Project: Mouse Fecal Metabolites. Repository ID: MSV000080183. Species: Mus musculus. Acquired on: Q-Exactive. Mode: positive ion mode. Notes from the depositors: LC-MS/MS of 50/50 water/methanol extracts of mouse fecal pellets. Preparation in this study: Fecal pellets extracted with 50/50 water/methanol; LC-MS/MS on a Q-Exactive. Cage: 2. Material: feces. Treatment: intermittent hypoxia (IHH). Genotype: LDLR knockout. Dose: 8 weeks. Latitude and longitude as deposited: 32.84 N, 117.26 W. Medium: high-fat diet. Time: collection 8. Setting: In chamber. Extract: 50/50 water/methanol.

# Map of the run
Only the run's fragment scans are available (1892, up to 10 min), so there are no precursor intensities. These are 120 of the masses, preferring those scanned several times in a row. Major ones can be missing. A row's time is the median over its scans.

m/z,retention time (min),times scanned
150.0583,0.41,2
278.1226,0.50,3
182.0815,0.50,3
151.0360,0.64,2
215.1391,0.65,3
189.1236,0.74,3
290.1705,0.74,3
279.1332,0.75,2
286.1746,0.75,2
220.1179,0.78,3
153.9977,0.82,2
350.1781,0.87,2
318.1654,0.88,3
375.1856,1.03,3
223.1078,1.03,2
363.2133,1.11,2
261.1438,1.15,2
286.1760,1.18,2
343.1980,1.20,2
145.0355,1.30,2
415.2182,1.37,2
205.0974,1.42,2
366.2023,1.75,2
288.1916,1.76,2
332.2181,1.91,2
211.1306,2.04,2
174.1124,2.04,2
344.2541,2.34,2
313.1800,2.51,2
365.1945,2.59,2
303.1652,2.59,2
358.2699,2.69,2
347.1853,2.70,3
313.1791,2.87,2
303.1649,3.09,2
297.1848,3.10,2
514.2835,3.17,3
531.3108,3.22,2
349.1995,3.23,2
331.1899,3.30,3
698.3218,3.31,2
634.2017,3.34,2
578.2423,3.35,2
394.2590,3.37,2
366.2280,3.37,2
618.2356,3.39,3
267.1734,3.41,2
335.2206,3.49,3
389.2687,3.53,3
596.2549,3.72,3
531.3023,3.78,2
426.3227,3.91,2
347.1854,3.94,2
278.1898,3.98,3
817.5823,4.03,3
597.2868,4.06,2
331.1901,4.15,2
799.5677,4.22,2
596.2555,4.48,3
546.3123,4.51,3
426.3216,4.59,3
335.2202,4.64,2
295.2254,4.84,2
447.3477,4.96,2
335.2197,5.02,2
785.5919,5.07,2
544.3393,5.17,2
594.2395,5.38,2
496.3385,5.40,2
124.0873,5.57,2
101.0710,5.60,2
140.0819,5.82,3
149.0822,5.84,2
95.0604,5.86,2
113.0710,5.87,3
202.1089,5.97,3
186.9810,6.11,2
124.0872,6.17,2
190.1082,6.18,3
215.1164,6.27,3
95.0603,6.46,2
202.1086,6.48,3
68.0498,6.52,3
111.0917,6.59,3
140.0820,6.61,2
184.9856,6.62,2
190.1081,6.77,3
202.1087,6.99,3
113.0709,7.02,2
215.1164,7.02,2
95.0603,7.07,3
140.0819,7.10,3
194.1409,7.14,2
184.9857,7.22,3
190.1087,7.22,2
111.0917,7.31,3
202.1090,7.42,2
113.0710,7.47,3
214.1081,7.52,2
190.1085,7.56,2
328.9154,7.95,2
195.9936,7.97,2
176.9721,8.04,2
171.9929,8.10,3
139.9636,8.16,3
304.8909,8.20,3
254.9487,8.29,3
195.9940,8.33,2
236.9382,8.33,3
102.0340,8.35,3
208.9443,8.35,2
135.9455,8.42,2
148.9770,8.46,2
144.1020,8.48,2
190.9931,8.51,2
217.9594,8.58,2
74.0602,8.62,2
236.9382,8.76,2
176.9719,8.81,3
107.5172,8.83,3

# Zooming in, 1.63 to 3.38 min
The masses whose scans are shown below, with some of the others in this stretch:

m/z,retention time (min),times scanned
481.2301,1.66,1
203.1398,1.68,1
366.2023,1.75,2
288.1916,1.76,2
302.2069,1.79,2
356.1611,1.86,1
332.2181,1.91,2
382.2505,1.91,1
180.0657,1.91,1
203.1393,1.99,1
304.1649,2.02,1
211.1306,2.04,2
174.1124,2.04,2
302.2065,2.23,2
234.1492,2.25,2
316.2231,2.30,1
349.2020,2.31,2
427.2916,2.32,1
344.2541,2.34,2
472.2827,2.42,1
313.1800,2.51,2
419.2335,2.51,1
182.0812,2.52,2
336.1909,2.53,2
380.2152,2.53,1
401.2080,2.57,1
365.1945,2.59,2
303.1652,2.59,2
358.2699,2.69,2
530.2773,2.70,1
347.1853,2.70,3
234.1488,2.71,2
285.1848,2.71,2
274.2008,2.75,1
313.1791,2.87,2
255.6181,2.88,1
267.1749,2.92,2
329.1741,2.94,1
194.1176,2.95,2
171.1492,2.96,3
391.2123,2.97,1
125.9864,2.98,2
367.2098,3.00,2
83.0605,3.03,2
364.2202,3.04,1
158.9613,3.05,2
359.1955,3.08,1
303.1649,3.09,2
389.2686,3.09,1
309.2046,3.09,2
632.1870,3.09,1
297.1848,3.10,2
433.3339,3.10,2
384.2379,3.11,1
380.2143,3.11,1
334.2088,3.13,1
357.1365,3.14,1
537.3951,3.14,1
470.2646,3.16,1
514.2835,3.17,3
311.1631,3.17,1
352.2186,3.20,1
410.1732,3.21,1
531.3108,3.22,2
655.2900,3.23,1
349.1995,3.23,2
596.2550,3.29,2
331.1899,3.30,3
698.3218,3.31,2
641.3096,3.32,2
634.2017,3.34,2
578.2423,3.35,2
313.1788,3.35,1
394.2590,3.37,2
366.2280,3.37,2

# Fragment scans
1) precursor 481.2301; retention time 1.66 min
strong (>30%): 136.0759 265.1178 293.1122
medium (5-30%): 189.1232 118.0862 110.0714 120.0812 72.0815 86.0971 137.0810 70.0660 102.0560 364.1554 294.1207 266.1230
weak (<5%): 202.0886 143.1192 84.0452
Ion C22H33N4O8+, likely [M+H]+ of C22H32N4O8; structure open.
Possible structures for C22H32N4O8 [M+H]+ (probability):
- CC(NC(=O)C(CCC(=O)O)NC(=O)C(N)Cc1ccc(O)cc1)C(=O)NC(C(=O)O)C(C)C (in silico), p=0.21
- not listed, p=0.79
Annotated peaks:
- 293.1122 C14H17N2O5+
- 265.1178 C13H17N2O4+
- 189.1232 C8H17N2O3+
- 143.1192 C7H15N2O+
- 136.0759 C8H10NO+
- 120.0812 C8H10N+
- 118.0862 C5H12NO2+
- 110.0714 C5H8N3+
- 102.0560 C4H8NO2+
- 86.0971 C5H12N+
- 84.0452 C4H6NO+
- 72.0815 C4H10N+
- 70.0660 C4H8N+

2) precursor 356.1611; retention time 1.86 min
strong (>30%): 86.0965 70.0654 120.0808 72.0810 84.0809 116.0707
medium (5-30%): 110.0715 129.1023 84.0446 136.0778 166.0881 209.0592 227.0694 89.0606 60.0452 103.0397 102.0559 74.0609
Ion C14H27N3NaO4S+, likely [M+Na]+ of C14H27N3O4S; structure open.
Possible structures for C14H27N3O4S [M+Na]+ (probability):
- Ala-Ile-Met, CCC(C)C(NC(=O)C(C)N)C(=O)NC(CCSC)C(=O)O, p=0.10
- Ala-Leu-Met, CSCCC(NC(=O)C(CC(C)C)NC(=O)C(C)N)C(=O)O, p=0.05
- not listed, p=0.85
Annotated peaks:
- 209.0592 C6H13N2O4S+
- 129.1023 C6H13N2O+
- 120.0808 C8H10N+
- 116.0707 C5H10NO2+
- 110.0715 C5H8N3+
- 103.0397 C4H7O3+
- 102.0559 C4H8NO2+
- 86.0965 C5H12N+
- 84.0809 C5H10N+
- 84.0446 C4H6NO+
- 74.0609 C3H8NO+
- 72.0810 C4H10N+
- 70.0654 C4H8N+
- 60.0452 C2H6NO+

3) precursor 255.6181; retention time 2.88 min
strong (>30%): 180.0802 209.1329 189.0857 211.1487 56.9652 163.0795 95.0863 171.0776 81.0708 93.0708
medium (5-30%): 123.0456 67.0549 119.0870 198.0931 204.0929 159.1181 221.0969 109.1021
No annotation.

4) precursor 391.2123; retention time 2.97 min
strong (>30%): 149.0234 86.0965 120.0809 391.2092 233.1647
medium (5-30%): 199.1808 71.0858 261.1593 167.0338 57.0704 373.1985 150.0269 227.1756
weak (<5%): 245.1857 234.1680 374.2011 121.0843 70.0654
Low-mass fragments fit 120.0809 C8H10N+, 86.0965 C5H12N+, 71.0858 C5H11+, 57.0704 C4H9+.

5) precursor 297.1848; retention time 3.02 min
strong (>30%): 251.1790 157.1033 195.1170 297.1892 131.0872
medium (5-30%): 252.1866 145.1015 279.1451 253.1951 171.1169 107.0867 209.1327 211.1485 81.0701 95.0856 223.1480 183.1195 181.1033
Losses from the precursor: CO2 to 253.1951, CH2O2 to 251.1790. Low-mass fragments fit 171.1169 C13H15+, 145.1015 C11H13+, 107.0867 C8H11+, 95.0856 C7H11+, 81.0701 C6H9+.

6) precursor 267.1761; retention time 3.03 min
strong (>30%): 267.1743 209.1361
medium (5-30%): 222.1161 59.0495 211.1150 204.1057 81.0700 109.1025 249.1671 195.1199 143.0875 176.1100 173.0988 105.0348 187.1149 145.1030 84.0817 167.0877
Losses from the precursor: H2O to 249.1671, C4H8 to 211.1150. Low-mass fragments fit 81.0700 C6H9+, 59.0495 C3H7O+.

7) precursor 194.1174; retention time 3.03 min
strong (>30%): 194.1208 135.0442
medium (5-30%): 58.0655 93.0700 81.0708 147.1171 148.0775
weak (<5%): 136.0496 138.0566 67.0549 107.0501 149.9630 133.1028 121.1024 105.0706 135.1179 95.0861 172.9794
Losses from the precursor: C3H9N to 135.0442. Ranked ion formulas (unconfirmed): C11H16NO2+ 0.77. Top candidate: [M+H]+ of C11H15NO2. Assuming C11H16NO2+: fragments: 135.0442 C8H7O2+, 121.1024 C9H13+, 107.0501 C7H7O+, 93.0700 C7H9+, 81.0708 C6H9+, 67.0549 C5H7+, 58.0655 C3H8N+. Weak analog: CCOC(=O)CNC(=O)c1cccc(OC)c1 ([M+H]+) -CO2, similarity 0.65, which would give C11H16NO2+.

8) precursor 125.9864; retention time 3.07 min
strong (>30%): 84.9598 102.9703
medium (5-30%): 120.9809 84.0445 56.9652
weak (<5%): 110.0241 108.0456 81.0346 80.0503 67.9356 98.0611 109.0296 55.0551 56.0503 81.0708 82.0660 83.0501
Likely calcium adduct ion: CaC3H4NO2+.

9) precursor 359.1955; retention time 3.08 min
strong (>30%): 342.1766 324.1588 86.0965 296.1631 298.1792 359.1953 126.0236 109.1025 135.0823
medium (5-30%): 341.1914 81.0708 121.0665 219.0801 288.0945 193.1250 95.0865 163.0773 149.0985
Ion formula probably C20H27N2O4+.

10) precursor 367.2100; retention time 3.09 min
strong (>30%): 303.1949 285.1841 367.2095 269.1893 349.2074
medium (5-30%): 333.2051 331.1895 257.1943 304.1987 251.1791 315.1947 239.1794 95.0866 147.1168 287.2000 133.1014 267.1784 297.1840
Ion formula probably C20H31O6+.
Annotated peaks:
- 367.2095 precursor
- 331.1895 C20H27O4+ loss of 2 H2O
- 303.1949 C19H27O3+ loss of CH2O2 + H2O
- 287.2000 C19H27O2+ loss of CH4O4
- 285.1841 C19H25O2+
- 269.1893 C19H25O+
- 251.1791 C19H23+
- 239.1794 C18H23+
- 147.1168 C11H15+
- 133.1014 C10H13+
- 95.0866 C7H11+

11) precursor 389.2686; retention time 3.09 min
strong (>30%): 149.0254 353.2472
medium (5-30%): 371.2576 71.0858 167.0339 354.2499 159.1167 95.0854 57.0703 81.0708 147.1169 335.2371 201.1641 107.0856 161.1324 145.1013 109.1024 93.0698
Ion C24H37O4+, likely [M+H]+ of C24H36O4; structure open.
Possible structures for C24H36O4 [M+H]+ (probability):
- 3,12-Diketocholanic acid, CC(CCC(=O)O)C1CCC2C3CCC4CC(=O)CCC4(C)C3CC(=O)C12C, p=0.06
- CC(=O)OC1CCC2(C)C(CC=C3C2CCC2(C)C3CCC2C(C)C(=O)O)C1, p=0.06
- not listed, p=0.88
Annotated peaks:
- 371.2576 C24H35O3+ loss of H2O
- 353.2472 C24H33O2+ loss of 2 H2O
- 335.2371 C24H31O+ loss of 3 H2O
- 201.1641 C15H21+
- 167.0339 C8H7O4+
- 161.1324 C12H17+
- 159.1167 C12H15+
- 147.1169 C11H15+
- 145.1013 C11H13+
- 109.1024 C8H13+
- 107.0856 C8H11+
- 95.0854 C7H11+
- 93.0698 C7H9+
- 81.0708 C6H9+
- 71.0858 C5H11+
- 57.0703 C4H9+

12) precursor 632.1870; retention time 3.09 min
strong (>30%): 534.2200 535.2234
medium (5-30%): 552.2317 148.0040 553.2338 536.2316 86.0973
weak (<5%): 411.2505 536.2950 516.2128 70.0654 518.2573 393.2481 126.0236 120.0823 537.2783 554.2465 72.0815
Losses from the precursor: SO3 to 552.2317. Low-mass fragments fit 86.0973 C5H12N+.

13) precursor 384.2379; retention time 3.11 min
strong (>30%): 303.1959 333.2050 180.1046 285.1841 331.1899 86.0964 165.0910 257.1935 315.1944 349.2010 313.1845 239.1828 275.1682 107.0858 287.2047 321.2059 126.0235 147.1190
The ion is C20H34NO6+.

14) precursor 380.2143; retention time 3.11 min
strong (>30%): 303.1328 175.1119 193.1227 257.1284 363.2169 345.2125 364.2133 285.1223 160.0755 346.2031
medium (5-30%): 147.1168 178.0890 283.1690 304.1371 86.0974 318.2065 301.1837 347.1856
Low-mass fragments fit 147.1168 C11H15+, 86.0974 C5H12N+.

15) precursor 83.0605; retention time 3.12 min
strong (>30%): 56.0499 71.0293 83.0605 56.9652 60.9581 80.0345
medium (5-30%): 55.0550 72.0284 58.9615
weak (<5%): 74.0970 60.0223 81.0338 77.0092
The ion is C4H7N2+. This scan alone may not settle the call. Much of the strong signal is not assigned to this ion.

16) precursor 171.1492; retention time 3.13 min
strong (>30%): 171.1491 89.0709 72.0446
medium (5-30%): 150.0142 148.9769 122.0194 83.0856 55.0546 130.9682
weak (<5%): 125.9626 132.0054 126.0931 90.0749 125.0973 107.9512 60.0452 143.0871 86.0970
Tentatively 3-Cyclohexyl-1,1-dimethylurea, CN(C)C(=O)NC1CCCCC1 (C9H18N2O, [M+H]+).
Possible structures for C9H18N2O [M+H]+ (probability):
- 3-Cyclohexyl-1,1-dimethylurea, CN(C)C(=O)NC1CCCCC1, p=0.62
- not listed, p=0.38
Annotated peaks:
- 171.1491 precursor
- 125.0973 C8H13O+ loss of CH6N2
- 89.0709 C3H9N2O+ loss of C6H10
- 83.0856 C6H11+ loss of C3H8N2O
- 72.0446 C3H6NO+ loss of C6H13N
- 55.0546 C4H7+

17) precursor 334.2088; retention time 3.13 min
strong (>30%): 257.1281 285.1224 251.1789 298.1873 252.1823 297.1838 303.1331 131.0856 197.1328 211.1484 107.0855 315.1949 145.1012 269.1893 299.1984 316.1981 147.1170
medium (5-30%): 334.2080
The ion is C20H29O4+. The selected precursor is its M+1 isotope peak.

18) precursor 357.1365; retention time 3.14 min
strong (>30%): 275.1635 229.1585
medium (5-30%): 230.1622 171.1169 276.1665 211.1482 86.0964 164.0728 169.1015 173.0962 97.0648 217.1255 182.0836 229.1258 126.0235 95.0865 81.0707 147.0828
Low-mass fragments fit 171.1169 C13H15+, 169.1015 C13H13+, 95.0865 C7H11+, 86.0964 C5H12N+, 81.0707 C6H9+.

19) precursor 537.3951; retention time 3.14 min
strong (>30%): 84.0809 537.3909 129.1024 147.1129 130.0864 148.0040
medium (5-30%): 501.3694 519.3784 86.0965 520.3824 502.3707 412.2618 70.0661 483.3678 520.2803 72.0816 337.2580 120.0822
Low-mass fragments fit 86.0965 C5H12N+, 84.0809 C5H10N+, 72.0816 C4H10N+, 70.0661 C4H8N+.

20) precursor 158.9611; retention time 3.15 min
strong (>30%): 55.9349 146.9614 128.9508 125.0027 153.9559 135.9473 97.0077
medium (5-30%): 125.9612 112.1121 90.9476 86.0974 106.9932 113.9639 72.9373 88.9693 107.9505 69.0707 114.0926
Likely inorganic or metal-containing ion.

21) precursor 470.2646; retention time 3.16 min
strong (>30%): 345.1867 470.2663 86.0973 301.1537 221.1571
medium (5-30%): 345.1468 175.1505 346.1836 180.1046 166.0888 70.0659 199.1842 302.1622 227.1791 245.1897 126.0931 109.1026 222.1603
Low-mass fragments fit 86.0973 C5H12N+, 70.0659 C4H8N+.

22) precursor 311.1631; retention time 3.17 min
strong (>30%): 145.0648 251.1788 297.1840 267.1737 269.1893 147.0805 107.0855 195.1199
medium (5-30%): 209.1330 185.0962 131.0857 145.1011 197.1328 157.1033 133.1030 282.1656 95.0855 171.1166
Ion formula probably C20H23O3+. This scan alone may not settle the call.
Annotated peaks:
- 267.1737 C19H23O+ loss of CO2
- 209.1330 C16H17+
- 197.1328 C15H17+
- 185.0962 C13H13O+
- 171.1166 C13H15+
- 147.0805 C10H11O+
- 145.1011 C11H13+
- 145.0648 C10H9O+
- 131.0857 C10H11+
- 107.0855 C8H11+
- 95.0855 C7H11+

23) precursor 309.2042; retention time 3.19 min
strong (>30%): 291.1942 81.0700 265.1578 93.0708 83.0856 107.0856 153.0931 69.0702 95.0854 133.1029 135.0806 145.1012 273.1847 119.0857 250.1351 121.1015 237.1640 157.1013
Ion formula probably C18H29O4+.
Annotated peaks:
- 291.1942 C18H27O3+ loss of H2O
- 273.1847 C18H25O2+ loss of 2 H2O
- 237.1640 C18H21+
- 157.1013 C12H13+
- 145.1012 C11H13+
- 135.0806 C9H11O+
- 121.1015 C9H13+
- 119.0857 C9H11+
- 107.0856 C8H11+
- 95.0854 C7H11+
- 93.0708 C7H9+
- 83.0856 C6H11+
- 81.0700 C6H9+
- 69.0702 C5H9+

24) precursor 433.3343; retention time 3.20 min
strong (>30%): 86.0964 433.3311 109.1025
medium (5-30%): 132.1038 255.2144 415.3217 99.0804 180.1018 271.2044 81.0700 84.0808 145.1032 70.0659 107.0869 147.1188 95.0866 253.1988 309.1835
Low-mass fragments fit 95.0866 C7H11+, 86.0964 C5H12N+, 84.0808 C5H10N+, 81.0700 C6H9+, 70.0659 C4H8N+.

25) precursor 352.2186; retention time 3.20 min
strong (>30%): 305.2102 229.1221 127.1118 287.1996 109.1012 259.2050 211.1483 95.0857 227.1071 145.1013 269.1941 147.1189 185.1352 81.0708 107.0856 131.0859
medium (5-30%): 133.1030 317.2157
Ion formula probably C20H31O5+. The selected precursor is its M+1 isotope peak.

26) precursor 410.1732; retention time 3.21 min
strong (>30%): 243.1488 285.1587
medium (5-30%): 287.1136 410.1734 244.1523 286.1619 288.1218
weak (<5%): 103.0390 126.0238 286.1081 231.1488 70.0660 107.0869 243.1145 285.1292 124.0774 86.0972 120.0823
Ion formula probably C19H28N3O5S+.
Annotated peaks:
- 410.1734 precursor
- 288.1218 C16H18NO4+
- 287.1136 C16H17NO4+•
- 285.1587 C17H21N2O2+
- 243.1488 C15H19N2O+

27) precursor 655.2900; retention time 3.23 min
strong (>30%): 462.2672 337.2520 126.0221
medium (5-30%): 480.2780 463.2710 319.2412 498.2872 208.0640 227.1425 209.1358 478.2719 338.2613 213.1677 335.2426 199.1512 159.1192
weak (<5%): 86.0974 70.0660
Ion C28H51N2O11S2+, likely [M+NH4]+ of C28H47NO11S2; structure open.
Annotated peaks:
- 498.2872 C26H44NO6S+
- 227.1425 C16H19O+
- 213.1677 C13H25S+
- 209.1358 C13H21S+
- 208.0640 C7H14NO4S+
- 199.1512 C12H23S+
- 159.1192 C9H19S+
- 126.0221 C2H8NO3S+
- 86.0974 C5H12N+
- 70.0660 C4H8N+

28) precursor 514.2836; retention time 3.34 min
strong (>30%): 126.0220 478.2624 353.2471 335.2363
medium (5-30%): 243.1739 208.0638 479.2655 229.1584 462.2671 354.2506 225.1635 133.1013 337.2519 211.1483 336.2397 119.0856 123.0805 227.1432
The ion is C26H44NO7S+. Class: Steroids and steroid derivatives. This scan alone may not settle the call.
Annotated peaks:
- 478.2624 C26H40NO5S+ loss of 2 H2O
- 353.2471 C24H33O2+
- 337.2519 C24H33O+
- 335.2363 C24H31O+
- 243.1739 C17H23O+
- 229.1584 C16H21O+
- 227.1432 C16H19O+
- 225.1635 C17H21+
- 211.1483 C16H19+
- 208.0638 C7H14NO4S+
- 133.1013 C10H13+
- 126.0220 C2H8NO3S+
- 123.0805 C8H11O+
- 119.0856 C9H11+

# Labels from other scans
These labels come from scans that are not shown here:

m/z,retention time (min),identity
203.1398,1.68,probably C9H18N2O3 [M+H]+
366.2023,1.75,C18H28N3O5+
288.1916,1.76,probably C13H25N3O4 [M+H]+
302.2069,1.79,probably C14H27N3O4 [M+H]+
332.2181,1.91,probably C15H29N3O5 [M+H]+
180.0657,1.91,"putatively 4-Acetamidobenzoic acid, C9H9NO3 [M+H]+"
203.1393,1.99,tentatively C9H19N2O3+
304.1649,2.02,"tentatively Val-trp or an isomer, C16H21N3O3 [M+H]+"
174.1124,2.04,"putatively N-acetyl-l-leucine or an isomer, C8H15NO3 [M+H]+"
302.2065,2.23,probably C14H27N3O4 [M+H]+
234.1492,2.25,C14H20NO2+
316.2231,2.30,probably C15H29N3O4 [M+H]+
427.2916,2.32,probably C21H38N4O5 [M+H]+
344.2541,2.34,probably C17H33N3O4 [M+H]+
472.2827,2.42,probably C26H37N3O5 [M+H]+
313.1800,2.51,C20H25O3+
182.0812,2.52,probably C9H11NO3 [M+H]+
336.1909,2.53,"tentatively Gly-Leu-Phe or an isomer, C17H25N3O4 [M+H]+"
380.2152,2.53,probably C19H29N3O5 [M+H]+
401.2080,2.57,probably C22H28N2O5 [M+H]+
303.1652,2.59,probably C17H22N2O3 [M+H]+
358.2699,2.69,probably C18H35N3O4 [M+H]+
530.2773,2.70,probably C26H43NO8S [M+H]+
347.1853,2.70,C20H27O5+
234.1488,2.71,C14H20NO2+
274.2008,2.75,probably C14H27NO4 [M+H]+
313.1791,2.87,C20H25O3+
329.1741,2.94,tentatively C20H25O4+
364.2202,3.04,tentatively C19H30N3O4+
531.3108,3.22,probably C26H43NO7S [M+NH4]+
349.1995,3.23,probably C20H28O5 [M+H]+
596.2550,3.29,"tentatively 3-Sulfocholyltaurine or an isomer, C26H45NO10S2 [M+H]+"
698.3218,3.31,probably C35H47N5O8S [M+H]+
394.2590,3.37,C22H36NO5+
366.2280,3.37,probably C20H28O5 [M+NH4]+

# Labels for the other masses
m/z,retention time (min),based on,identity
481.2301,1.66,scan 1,probably C22H32N4O8 [M+H]+
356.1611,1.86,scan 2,probably C14H27N3O4S [M+Na]+
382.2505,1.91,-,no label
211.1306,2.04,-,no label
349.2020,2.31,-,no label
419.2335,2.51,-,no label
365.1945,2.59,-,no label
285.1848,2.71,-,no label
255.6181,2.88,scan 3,no label
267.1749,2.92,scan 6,no label
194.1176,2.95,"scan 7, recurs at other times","no label (perhaps background, or a peak's tail)"
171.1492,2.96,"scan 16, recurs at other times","tentatively 3-Cyclohexyl-1,1-dimethylurea, C9H18N2O [M+H]+ (perhaps background, or a peak's tail)"
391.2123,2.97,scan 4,no label
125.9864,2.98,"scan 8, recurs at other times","probably a calcium adduct ion (perhaps background, or a peak's tail)"
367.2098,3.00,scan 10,tentatively C20H31O6+
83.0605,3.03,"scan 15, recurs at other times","probably C4H7N2+ (the spectrum may be mixed) (perhaps background, or a peak's tail)"
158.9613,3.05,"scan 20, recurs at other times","probably an inorganic or metal-containing ion (perhaps background, or a peak's tail)"
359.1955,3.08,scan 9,tentatively C20H27N2O4+
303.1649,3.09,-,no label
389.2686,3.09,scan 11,probably C24H36O4 [M+H]+
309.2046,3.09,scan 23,tentatively C18H29O4+
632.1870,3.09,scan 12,no label
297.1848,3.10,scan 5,no label
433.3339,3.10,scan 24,no label
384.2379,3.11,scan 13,probably C20H34NO6+
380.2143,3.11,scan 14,no label
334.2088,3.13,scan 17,perhaps an isotope peak of C20H29O4+
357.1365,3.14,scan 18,no label
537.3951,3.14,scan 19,no label
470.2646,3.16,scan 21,no label
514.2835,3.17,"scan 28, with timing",probably [M+H]+ of the molecule that gives 531.3108 (C26H43NO7S)
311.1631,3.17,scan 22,tentatively C20H23O3+
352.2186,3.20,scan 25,perhaps an isotope peak of C20H31O5+
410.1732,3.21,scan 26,tentatively C19H28N3O5S+
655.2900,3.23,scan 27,probably C28H47NO11S2 [M+NH4]+
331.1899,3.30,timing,probably [M+H-H2O]+ of the molecule that gives 349.1995 (C20H28O5)
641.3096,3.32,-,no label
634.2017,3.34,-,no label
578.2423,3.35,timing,probably [M+H-H2O]+ of the molecule that gives 596.2550 (tentatively 3-Sulfocholyltaurine or an isomer)
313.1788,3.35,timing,probably [M+H-2H2O]+ of the molecule that gives 366.2280 (C20H28O5)

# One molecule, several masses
- At 3.22 min, 2 masses probably come from one molecule, C26H43NO7S: 531.3108 [M+NH4]+ and 514.2835 [M+H]+.
- At 3.23 min, 2 masses probably come from one molecule, C20H28O5: 349.1995 [M+H]+ and 331.1899 [M+H-H2O]+.
- At 3.29 min, 2 masses probably come from one molecule, tentatively 3-Sulfocholyltaurine or an isomer (C26H45NO10S2): 596.2550 [M+H]+ and 578.2423 [M+H-H2O]+.
- At 3.37 min, 2 masses probably come from one molecule, C20H28O5: 366.2280 [M+NH4]+ and 313.1788 [M+H-2H2O]+.